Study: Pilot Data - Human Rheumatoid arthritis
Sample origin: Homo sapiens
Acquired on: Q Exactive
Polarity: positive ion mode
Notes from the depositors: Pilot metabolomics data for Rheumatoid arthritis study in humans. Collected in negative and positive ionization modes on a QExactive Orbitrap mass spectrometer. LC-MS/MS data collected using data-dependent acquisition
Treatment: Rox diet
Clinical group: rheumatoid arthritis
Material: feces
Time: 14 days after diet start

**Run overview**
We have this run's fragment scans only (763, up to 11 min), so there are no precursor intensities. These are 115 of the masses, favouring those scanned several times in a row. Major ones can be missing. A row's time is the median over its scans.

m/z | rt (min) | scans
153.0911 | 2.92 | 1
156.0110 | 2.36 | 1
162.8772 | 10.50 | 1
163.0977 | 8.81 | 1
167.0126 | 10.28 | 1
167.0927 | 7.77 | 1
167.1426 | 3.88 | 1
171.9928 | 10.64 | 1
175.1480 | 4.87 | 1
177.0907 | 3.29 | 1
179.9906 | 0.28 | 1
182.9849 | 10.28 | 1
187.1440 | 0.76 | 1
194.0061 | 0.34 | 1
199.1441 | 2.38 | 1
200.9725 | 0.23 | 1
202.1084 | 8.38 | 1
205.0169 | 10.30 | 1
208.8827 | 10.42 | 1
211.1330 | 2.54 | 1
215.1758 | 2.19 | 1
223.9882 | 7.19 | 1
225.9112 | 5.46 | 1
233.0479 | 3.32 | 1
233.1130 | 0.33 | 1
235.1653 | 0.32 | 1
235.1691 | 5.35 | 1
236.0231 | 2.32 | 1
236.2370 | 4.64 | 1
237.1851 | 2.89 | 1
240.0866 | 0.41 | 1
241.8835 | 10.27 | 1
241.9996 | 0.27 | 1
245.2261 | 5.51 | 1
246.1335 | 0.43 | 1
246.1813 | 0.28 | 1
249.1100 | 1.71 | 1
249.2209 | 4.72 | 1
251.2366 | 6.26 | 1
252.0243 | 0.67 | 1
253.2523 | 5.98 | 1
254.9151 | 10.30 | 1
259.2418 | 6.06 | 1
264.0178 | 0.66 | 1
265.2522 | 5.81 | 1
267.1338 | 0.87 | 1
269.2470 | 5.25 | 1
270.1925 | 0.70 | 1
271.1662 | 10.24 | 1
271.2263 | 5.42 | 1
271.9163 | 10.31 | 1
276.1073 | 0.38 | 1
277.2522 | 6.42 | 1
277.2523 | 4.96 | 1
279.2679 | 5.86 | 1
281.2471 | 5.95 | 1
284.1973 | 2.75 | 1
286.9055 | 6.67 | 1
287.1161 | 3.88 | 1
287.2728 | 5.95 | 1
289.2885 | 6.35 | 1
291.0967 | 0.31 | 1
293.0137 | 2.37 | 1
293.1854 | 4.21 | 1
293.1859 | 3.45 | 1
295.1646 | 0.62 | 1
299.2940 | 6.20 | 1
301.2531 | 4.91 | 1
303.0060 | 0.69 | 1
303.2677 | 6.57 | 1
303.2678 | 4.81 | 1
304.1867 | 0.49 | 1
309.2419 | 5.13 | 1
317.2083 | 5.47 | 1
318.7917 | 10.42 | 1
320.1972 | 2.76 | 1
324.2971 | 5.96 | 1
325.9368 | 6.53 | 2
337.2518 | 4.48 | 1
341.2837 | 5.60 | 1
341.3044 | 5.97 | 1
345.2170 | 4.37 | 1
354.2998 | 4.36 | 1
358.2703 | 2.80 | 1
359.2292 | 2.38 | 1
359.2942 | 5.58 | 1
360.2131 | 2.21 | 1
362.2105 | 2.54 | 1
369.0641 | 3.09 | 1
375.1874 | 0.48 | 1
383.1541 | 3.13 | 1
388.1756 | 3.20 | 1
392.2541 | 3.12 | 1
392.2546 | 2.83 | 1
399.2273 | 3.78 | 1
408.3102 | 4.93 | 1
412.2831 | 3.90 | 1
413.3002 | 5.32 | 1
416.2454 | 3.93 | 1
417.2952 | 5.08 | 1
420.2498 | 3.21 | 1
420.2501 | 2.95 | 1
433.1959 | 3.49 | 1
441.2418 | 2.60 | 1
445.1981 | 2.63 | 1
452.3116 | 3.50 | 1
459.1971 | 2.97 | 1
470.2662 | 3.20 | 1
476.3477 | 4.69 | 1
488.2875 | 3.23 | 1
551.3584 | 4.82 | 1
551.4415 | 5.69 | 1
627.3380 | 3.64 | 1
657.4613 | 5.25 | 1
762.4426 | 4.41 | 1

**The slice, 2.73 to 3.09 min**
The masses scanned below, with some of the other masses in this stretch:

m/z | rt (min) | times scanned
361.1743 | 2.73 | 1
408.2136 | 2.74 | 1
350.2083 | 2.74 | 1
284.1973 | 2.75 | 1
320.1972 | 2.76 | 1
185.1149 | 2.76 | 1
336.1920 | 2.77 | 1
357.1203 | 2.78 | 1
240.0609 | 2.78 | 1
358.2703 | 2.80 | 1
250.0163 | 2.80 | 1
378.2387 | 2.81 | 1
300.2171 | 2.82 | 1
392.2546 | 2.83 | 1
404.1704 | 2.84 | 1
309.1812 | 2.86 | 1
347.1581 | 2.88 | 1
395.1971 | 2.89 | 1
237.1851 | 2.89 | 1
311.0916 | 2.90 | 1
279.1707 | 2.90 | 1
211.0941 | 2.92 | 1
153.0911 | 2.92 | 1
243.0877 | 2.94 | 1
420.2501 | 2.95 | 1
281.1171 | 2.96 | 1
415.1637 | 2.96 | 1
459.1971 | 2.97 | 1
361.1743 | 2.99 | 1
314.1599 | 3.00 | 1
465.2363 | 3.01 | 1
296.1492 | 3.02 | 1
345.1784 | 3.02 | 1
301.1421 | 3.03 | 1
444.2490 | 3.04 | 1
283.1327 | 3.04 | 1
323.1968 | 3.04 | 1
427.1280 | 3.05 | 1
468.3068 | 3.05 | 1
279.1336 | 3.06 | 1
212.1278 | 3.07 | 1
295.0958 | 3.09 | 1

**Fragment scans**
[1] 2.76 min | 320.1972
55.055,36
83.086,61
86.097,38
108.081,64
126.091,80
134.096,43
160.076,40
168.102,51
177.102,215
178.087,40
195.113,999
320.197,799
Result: Ranked ion formulas (unconfirmed): C17H26N3O3+, score 0.47. Small ions: 126.091 C7H12NO+, 108.081 C7H10N+, 83.086 C6H11+.

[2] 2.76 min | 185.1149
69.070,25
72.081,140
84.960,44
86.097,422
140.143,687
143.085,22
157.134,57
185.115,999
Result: No confident match or formula.

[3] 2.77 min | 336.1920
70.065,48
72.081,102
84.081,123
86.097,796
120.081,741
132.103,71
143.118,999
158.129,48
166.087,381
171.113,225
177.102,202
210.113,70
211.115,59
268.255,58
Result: [M+H]+ of C17H25N3O4; a weak lead is Gly-Leu-Phe, CC(C)CC(NC(=O)CN)C(=O)NC(Cc1ccccc1)C(=O)O or something close to it. (p = 0.52).
Peak formulas, by exact mass: 210.113 = C11H16NO3+ | 177.102 = C10H13N2O+ | 171.113 = C8H15N2O2+ | 166.087 = C9H12NO2+ | 158.129 = C7H16N3O+ | 143.118 = C7H15N2O+ | 132.103 = C6H14NO2+ | 120.081 = C8H10N+ | 86.097 = C5H12N+ | 84.081 = C5H10N+ | 72.081 = C4H10N+ | 70.065 = C4H8N+
Structure candidates for C17H25N3O4 [M+H]+, most likely first: Gly-Leu-Phe, CC(C)CC(NC(=O)CN)C(=O)NC(Cc1ccccc1)C(=O)O (29%) | Gly-Phe-Leu, CC(C)CC(NC(=O)C(Cc1ccccc1)NC(=O)CN)C(=O)O (5%) | Gly-Phe-Ile, CCC(C)C(NC(=O)C(Cc1ccccc1)NC(=O)CN)C(=O)O (5%) | Gly-Ile-Phe, CCC(C)C(NC(=O)CN)C(=O)NC(Cc1ccccc1)C(=O)O (5%) | none of these (56%)

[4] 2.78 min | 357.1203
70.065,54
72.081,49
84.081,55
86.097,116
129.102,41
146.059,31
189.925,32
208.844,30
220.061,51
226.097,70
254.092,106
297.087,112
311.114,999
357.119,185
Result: Tentative composition C17H22KN2O4+. Another ion of the same compound would help confirm this.

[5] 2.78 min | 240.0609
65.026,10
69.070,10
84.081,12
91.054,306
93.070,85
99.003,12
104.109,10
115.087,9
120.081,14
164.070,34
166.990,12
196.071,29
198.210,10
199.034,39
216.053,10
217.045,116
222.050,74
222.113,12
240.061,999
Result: Neutral losses: H2O to 222.050.

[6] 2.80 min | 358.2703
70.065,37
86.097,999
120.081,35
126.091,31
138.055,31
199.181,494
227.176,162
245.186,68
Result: Likely formula C18H35N3O4 ([M+H]+, ion C18H36N3O4+). (p = 0.98).
Peak formulas, by exact mass: 245.186 = C12H25N2O3+ | 227.176 = C12H23N2O2+ | 199.181 = C11H23N2O+ | 86.097 = C5H12N+
Structure candidates for C18H35N3O4 [M+H]+, most likely first: Leu-leu-leu, CC(C)CC(N)C(=O)NC(CC(C)C)C(=O)NC(CC(C)C)C(=O)O (15%) | Ile-Ile-Ile, CCC(C)C(N)C(=O)NC(C(=O)NC(C(=O)O)C(C)CC)C(C)CC (4%) | none of these (81%)

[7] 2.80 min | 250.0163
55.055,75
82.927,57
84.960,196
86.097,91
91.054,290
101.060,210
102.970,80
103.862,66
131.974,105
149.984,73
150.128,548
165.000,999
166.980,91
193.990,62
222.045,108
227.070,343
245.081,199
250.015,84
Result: Small ions: 91.054 C7H7+. Possible markers: 91.054 (benzyl or tropylium).

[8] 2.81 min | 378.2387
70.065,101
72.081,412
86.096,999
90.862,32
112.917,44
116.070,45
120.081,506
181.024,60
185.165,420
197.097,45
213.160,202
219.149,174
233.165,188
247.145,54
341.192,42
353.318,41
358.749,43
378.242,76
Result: Likely formula C20H31N3O4 ([M+H]+, ion C20H32N3O4+). (p = 0.97).
Peak formulas, by exact mass: 378.242 = C20H32N3O4+ precursor | 233.165 = C14H21N2O+ | 219.149 = C13H19N2O+ | 213.160 = C11H21N2O2+ | 185.165 = C10H21N2O+ | 181.024 = C7H5N2O4+ | 120.081 = C8H10N+ | 116.070 = C5H10NO2+ | 86.096 = C5H12N+ | 72.081 = C4H10N+ | 70.065 = C4H8N+
Structure candidates for C20H31N3O4 [M+H]+, most likely first: Val-Leu-Phe, CC(C)CC(NC(=O)C(N)C(C)C)C(=O)NC(Cc1ccccc1)C(=O)O (19%) | Val-Ile-Phe, CCC(C)C(NC(=O)C(N)C(C)C)C(=O)NC(Cc1ccccc1)C(=O)O (8%) | none of these (73%)

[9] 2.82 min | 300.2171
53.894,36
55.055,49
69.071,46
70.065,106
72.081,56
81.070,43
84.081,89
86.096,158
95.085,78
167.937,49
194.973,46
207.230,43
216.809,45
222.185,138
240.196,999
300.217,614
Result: Likely formula C16H29NO4 ([M+H]+, ion C16H30NO4+). (p = 0.85).
Peak formulas, by exact mass: 300.217 = C16H30NO4+ precursor | 240.196 = C14H26NO2+ (C2H4O2 lost) | 222.185 = C14H24NO+ (C2H6O3 lost) | 95.085 = C7H11+ | 86.096 = C5H12N+ | 84.081 = C5H10N+ | 81.070 = C6H9+ | 72.081 = C4H10N+ | 70.065 = C4H8N+ | 69.071 = C5H9+ | 55.055 = C4H7+
Structure candidates for C16H29NO4 [M+H]+, most likely first: CC(=O)OC1CCC(CCCCCCCC(=O)O)NC1C (in silico) (14%) | CCCCCC=CCCCNC(C(=O)O)C(C)OC(C)=O (10%) | 10-methoxy-10-oxo-9-piperidin-1-yldecanoic acid, COC(=O)C(CCCCCCCC(=O)O)N1CCCCC1 (3%) | none of these (73%)

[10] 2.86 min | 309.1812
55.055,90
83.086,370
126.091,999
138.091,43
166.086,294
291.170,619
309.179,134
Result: Ion formula C16H25N2O4+; adduct and structure open. This scan alone may not settle the call. (p = 0.92).
Peak formulas, by exact mass: 309.179 = C16H25N2O4+ precursor | 291.170 = C16H23N2O3+ (H2O lost) | 166.086 = C9H12NO2+ | 138.091 = C8H12NO+ | 126.091 = C7H12NO+ | 83.086 = C6H11+ | 55.055 = C4H7+

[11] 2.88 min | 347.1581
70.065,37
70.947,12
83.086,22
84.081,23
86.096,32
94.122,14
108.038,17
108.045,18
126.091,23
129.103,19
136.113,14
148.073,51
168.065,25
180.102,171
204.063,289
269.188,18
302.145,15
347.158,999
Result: Tentative composition C16H24N2NaO5+. Another ion of the same compound would help confirm this. (p = 0.74).
Peak formulas, by exact mass: 347.158 = C16H24N2NaO5+ precursor | 204.063 = C9H11NNaO3+ | 180.102 = C10H14NO2+ | 168.065 = C8H10NO3+ | 148.073 = C7H11NNaO+ | 136.113 = C9H14N+ | 129.103 = C6H13N2O+ | 126.091 = C7H12NO+ | 108.045 = C6H6NO+ | 86.096 = C5H12N+ | 84.081 = C5H10N+ | 83.086 = C6H11+ | 70.065 = C4H8N+

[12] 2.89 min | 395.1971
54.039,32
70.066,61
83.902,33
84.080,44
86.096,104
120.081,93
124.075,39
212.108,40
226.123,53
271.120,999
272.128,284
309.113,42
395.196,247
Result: Tentative composition C23H27N2O4+. (p = 0.81).
Peak formulas, by exact mass: 395.196 = C23H27N2O4+ precursor | 309.113 = C19H17O4+ (C4H10N2 lost) | 272.128 = C16H18NO3+ | 271.120 = C16H17NO3+• | 226.123 = C15H16NO+ | 120.081 = C8H10N+ | 86.096 = C5H12N+ | 84.080 = C5H10N+ | 70.066 = C4H8N+

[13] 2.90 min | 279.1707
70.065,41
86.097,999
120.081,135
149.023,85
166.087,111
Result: [M+H]+ of C15H22N2O3; a weak lead is H-Leu-Phe-OH, CC(C)CC(N)C(=O)NC(Cc1ccccc1)C(=O)O or something close to it. (p = 0.51).
Peak formulas, by exact mass: 166.087 = C9H12NO2+ | 149.023 = C8H5O3+ | 120.081 = C8H10N+ | 86.097 = C5H12N+ | 70.065 = C4H8N+

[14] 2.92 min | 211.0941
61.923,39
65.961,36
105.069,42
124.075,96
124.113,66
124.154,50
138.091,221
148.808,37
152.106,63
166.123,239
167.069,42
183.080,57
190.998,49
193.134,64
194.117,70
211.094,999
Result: Tentative composition C9H16NaO4+. This scan alone may not settle the call.

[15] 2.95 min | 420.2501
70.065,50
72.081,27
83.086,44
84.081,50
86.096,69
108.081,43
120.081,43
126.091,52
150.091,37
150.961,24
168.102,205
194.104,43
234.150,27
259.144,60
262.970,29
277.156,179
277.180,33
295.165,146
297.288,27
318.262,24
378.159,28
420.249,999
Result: Small ions: 150.091 C9H12NO+, 126.091 C7H12NO+, 120.081 C8H10N+, 108.081 C7H10N+, 86.096 C5H12N+, 84.081 C5H10N+, 83.086 C6H11+, 72.081 C4H10N+, 70.065 C4H8N+. Possible markers: 120.081 (phenylalanine immonium), 86.096 (leucine or isoleucine immonium), 84.081 (lysine or pipecolate immonium).

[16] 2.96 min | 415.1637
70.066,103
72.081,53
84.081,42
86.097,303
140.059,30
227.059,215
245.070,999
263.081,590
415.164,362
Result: Ranked ion formulas (unconfirmed): C17H27N4O6S+, score 0.14. Small ions: 86.097 C5H12N+, 72.081 C4H10N+, 70.066 C4H8N+. Possible markers: 86.097 (leucine or isoleucine immonium).

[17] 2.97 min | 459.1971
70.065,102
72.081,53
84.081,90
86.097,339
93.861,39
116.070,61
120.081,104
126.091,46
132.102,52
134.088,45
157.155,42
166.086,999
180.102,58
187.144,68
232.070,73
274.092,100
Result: Ranked ion formulas (unconfirmed): C20H31N2O10+, score 0.79. Under C20H31N2O10+: fragments: 274.092 C11H16NO7+, 187.144 C9H19N2O2+, 180.102 C10H14NO2+, 166.086 C9H12NO2+, 132.102 C6H14NO2+, 126.091 C7H12NO+, 120.081 C8H10N+, 116.070 C5H10NO2+, 86.097 C5H12N+, 84.081 C5H10N+, 72.081 C4H10N+, 70.065 C4H8N+.

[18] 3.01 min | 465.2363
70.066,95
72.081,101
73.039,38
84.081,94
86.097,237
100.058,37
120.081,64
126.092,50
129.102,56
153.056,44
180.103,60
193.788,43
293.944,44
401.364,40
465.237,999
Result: Small ions: 126.092 C7H12NO+, 120.081 C8H10N+, 86.097 C5H12N+, 84.081 C5H10N+, 72.081 C4H10N+, 70.066 C4H8N+. Possible markers: 120.081 (phenylalanine immonium), 86.097 (leucine or isoleucine immonium), 84.081 (lysine or pipecolate immonium).

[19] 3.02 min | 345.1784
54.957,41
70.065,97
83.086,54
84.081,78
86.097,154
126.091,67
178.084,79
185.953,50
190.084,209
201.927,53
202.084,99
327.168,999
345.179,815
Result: Tentative composition C17H26N2NaO4+. This scan alone may not settle the call. (p = 0.75).
Peak formulas, by exact mass: 345.179 = C17H26N2NaO4+ precursor | 327.168 = C17H24N2NaO3+ (H2O lost) | 202.084 = C10H13NNaO2+ | 190.084 = C9H13NNaO2+ | 178.084 = C8H13NNaO2+ | 126.091 = C7H12NO+ | 86.097 = C5H12N+ | 84.081 = C5H10N+ | 83.086 = C6H11+ | 70.065 = C4H8N+

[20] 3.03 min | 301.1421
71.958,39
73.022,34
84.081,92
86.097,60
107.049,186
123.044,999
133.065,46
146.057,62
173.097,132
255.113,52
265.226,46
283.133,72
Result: Likely formula C18H20O4 ([M+H]+, ion C18H21O4+). (p = 0.72).
Peak formulas, by exact mass: 283.133 = C18H19O3+ (H2O lost) | 173.097 = C12H13O+ | 133.065 = C9H9O+ | 123.044 = C7H7O2+ | 107.049 = C7H7O+
Structure candidates, most likely first: Oc1cccc(CC2COCC2Cc2cc(O)ccc2O)c1 as [M+H]+ (in silico) (15%) | 6-Hydroxyenterodiol, OCC(Cc1cccc(O)c1)C(CO)Cc1cc(O)ccc1O as [M+H-H2O]+ (4%) | none of these (81%)

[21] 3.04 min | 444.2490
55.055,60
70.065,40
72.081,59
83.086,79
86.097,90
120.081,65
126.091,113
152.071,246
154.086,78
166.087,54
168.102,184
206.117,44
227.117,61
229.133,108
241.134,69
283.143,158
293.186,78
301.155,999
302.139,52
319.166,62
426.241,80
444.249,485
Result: Likely formula C24H33N3O5 ([M+H]+, ion C24H34N3O5+). (p = 0.87).
Peak formulas, by exact mass: 444.249 = C24H34N3O5+ precursor | 319.166 = C17H23N2O4+ | 302.139 = C17H20NO4+ | 301.155 = C17H21N2O3+ | 293.186 = C16H25N2O3+ | 283.143 = C17H19N2O2+ | 241.134 = C15H17N2O+ | 229.133 = C14H17N2O+ | 206.117 = C12H16NO2+ | 168.102 = C9H14NO2+ | 166.087 = C9H12NO2+ | 154.086 = C8H12NO2+ | 152.071 = C8H10NO2+ | 126.091 = C7H12NO+ | 120.081 = C8H10N+ | 86.097 = C5H12N+ | 83.086 = C6H11+ | 72.081 = C4H10N+ | 70.065 = C4H8N+ | 55.055 = C4H7+

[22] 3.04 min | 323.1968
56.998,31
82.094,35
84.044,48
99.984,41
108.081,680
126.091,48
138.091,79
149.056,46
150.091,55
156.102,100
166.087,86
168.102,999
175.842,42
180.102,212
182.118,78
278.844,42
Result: Tentative composition C17H27N2O4+. (p = 0.64).
Peak formulas, by exact mass: 182.118 = C10H16NO2+ | 180.102 = C10H14NO2+ | 168.102 = C9H14NO2+ | 166.087 = C9H12NO2+ | 156.102 = C8H14NO2+ | 150.091 = C9H12NO+ | 149.056 = C4H9N2O4+ | 138.091 = C8H12NO+ | 126.091 = C7H12NO+ | 108.081 = C7H10N+ | 84.044 = C4H6NO+

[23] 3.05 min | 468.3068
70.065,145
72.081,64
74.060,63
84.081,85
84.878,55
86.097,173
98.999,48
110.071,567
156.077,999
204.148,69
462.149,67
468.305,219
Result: Tentative composition C24H42N3O6+. This scan alone may not settle the call. (p = 0.70).
Peak formulas, by exact mass: 468.305 = C24H42N3O6+ precursor | 156.077 = C6H10N3O2+ | 110.071 = C5H8N3+ | 86.097 = C5H12N+ | 84.081 = C5H10N+ | 74.060 = C3H8NO+ | 72.081 = C4H10N+ | 70.065 = C4H8N+

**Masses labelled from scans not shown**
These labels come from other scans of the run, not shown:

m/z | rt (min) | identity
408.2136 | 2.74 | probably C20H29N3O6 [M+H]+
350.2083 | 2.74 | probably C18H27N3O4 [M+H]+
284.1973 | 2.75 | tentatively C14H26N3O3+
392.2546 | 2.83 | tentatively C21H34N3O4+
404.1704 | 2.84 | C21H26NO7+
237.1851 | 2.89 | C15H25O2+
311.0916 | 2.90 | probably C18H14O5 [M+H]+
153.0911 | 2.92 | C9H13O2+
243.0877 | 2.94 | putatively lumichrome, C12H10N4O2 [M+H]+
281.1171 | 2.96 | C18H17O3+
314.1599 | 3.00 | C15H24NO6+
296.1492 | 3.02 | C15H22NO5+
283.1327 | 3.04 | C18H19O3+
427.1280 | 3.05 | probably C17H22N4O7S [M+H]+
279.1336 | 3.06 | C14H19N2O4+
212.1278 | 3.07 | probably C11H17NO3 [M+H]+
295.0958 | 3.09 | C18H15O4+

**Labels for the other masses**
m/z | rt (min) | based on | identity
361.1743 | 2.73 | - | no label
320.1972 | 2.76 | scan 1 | no label
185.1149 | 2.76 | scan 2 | no label
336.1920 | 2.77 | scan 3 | tentatively Gly-Leu-Phe or an isomer, C17H25N3O4 [M+H]+
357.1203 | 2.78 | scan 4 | tentatively C17H22KN2O4+
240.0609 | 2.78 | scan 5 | no label
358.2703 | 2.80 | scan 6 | probably C18H35N3O4 [M+H]+
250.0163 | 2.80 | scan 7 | no label
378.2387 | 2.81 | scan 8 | probably C20H31N3O4 [M+H]+
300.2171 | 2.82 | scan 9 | probably C16H29NO4 [M+H]+
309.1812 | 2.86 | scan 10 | probably C16H25N2O4+
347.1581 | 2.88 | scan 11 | tentatively C16H24N2NaO5+
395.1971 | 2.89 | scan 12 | tentatively C23H27N2O4+
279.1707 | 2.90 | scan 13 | tentatively H-Leu-Phe-OH or an isomer, C15H22N2O3 [M+H]+
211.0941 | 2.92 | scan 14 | tentatively C9H16NaO4+
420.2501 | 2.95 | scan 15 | no label
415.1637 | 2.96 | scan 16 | no label
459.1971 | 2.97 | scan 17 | no label
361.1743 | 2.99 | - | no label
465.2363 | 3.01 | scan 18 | no label
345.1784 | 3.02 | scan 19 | tentatively C17H26N2NaO4+
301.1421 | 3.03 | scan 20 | probably C18H20O4 [M+H]+
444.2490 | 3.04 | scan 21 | probably C24H33N3O5 [M+H]+
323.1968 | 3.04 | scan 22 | tentatively C17H27N2O4+
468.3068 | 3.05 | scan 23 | tentatively C24H42N3O6+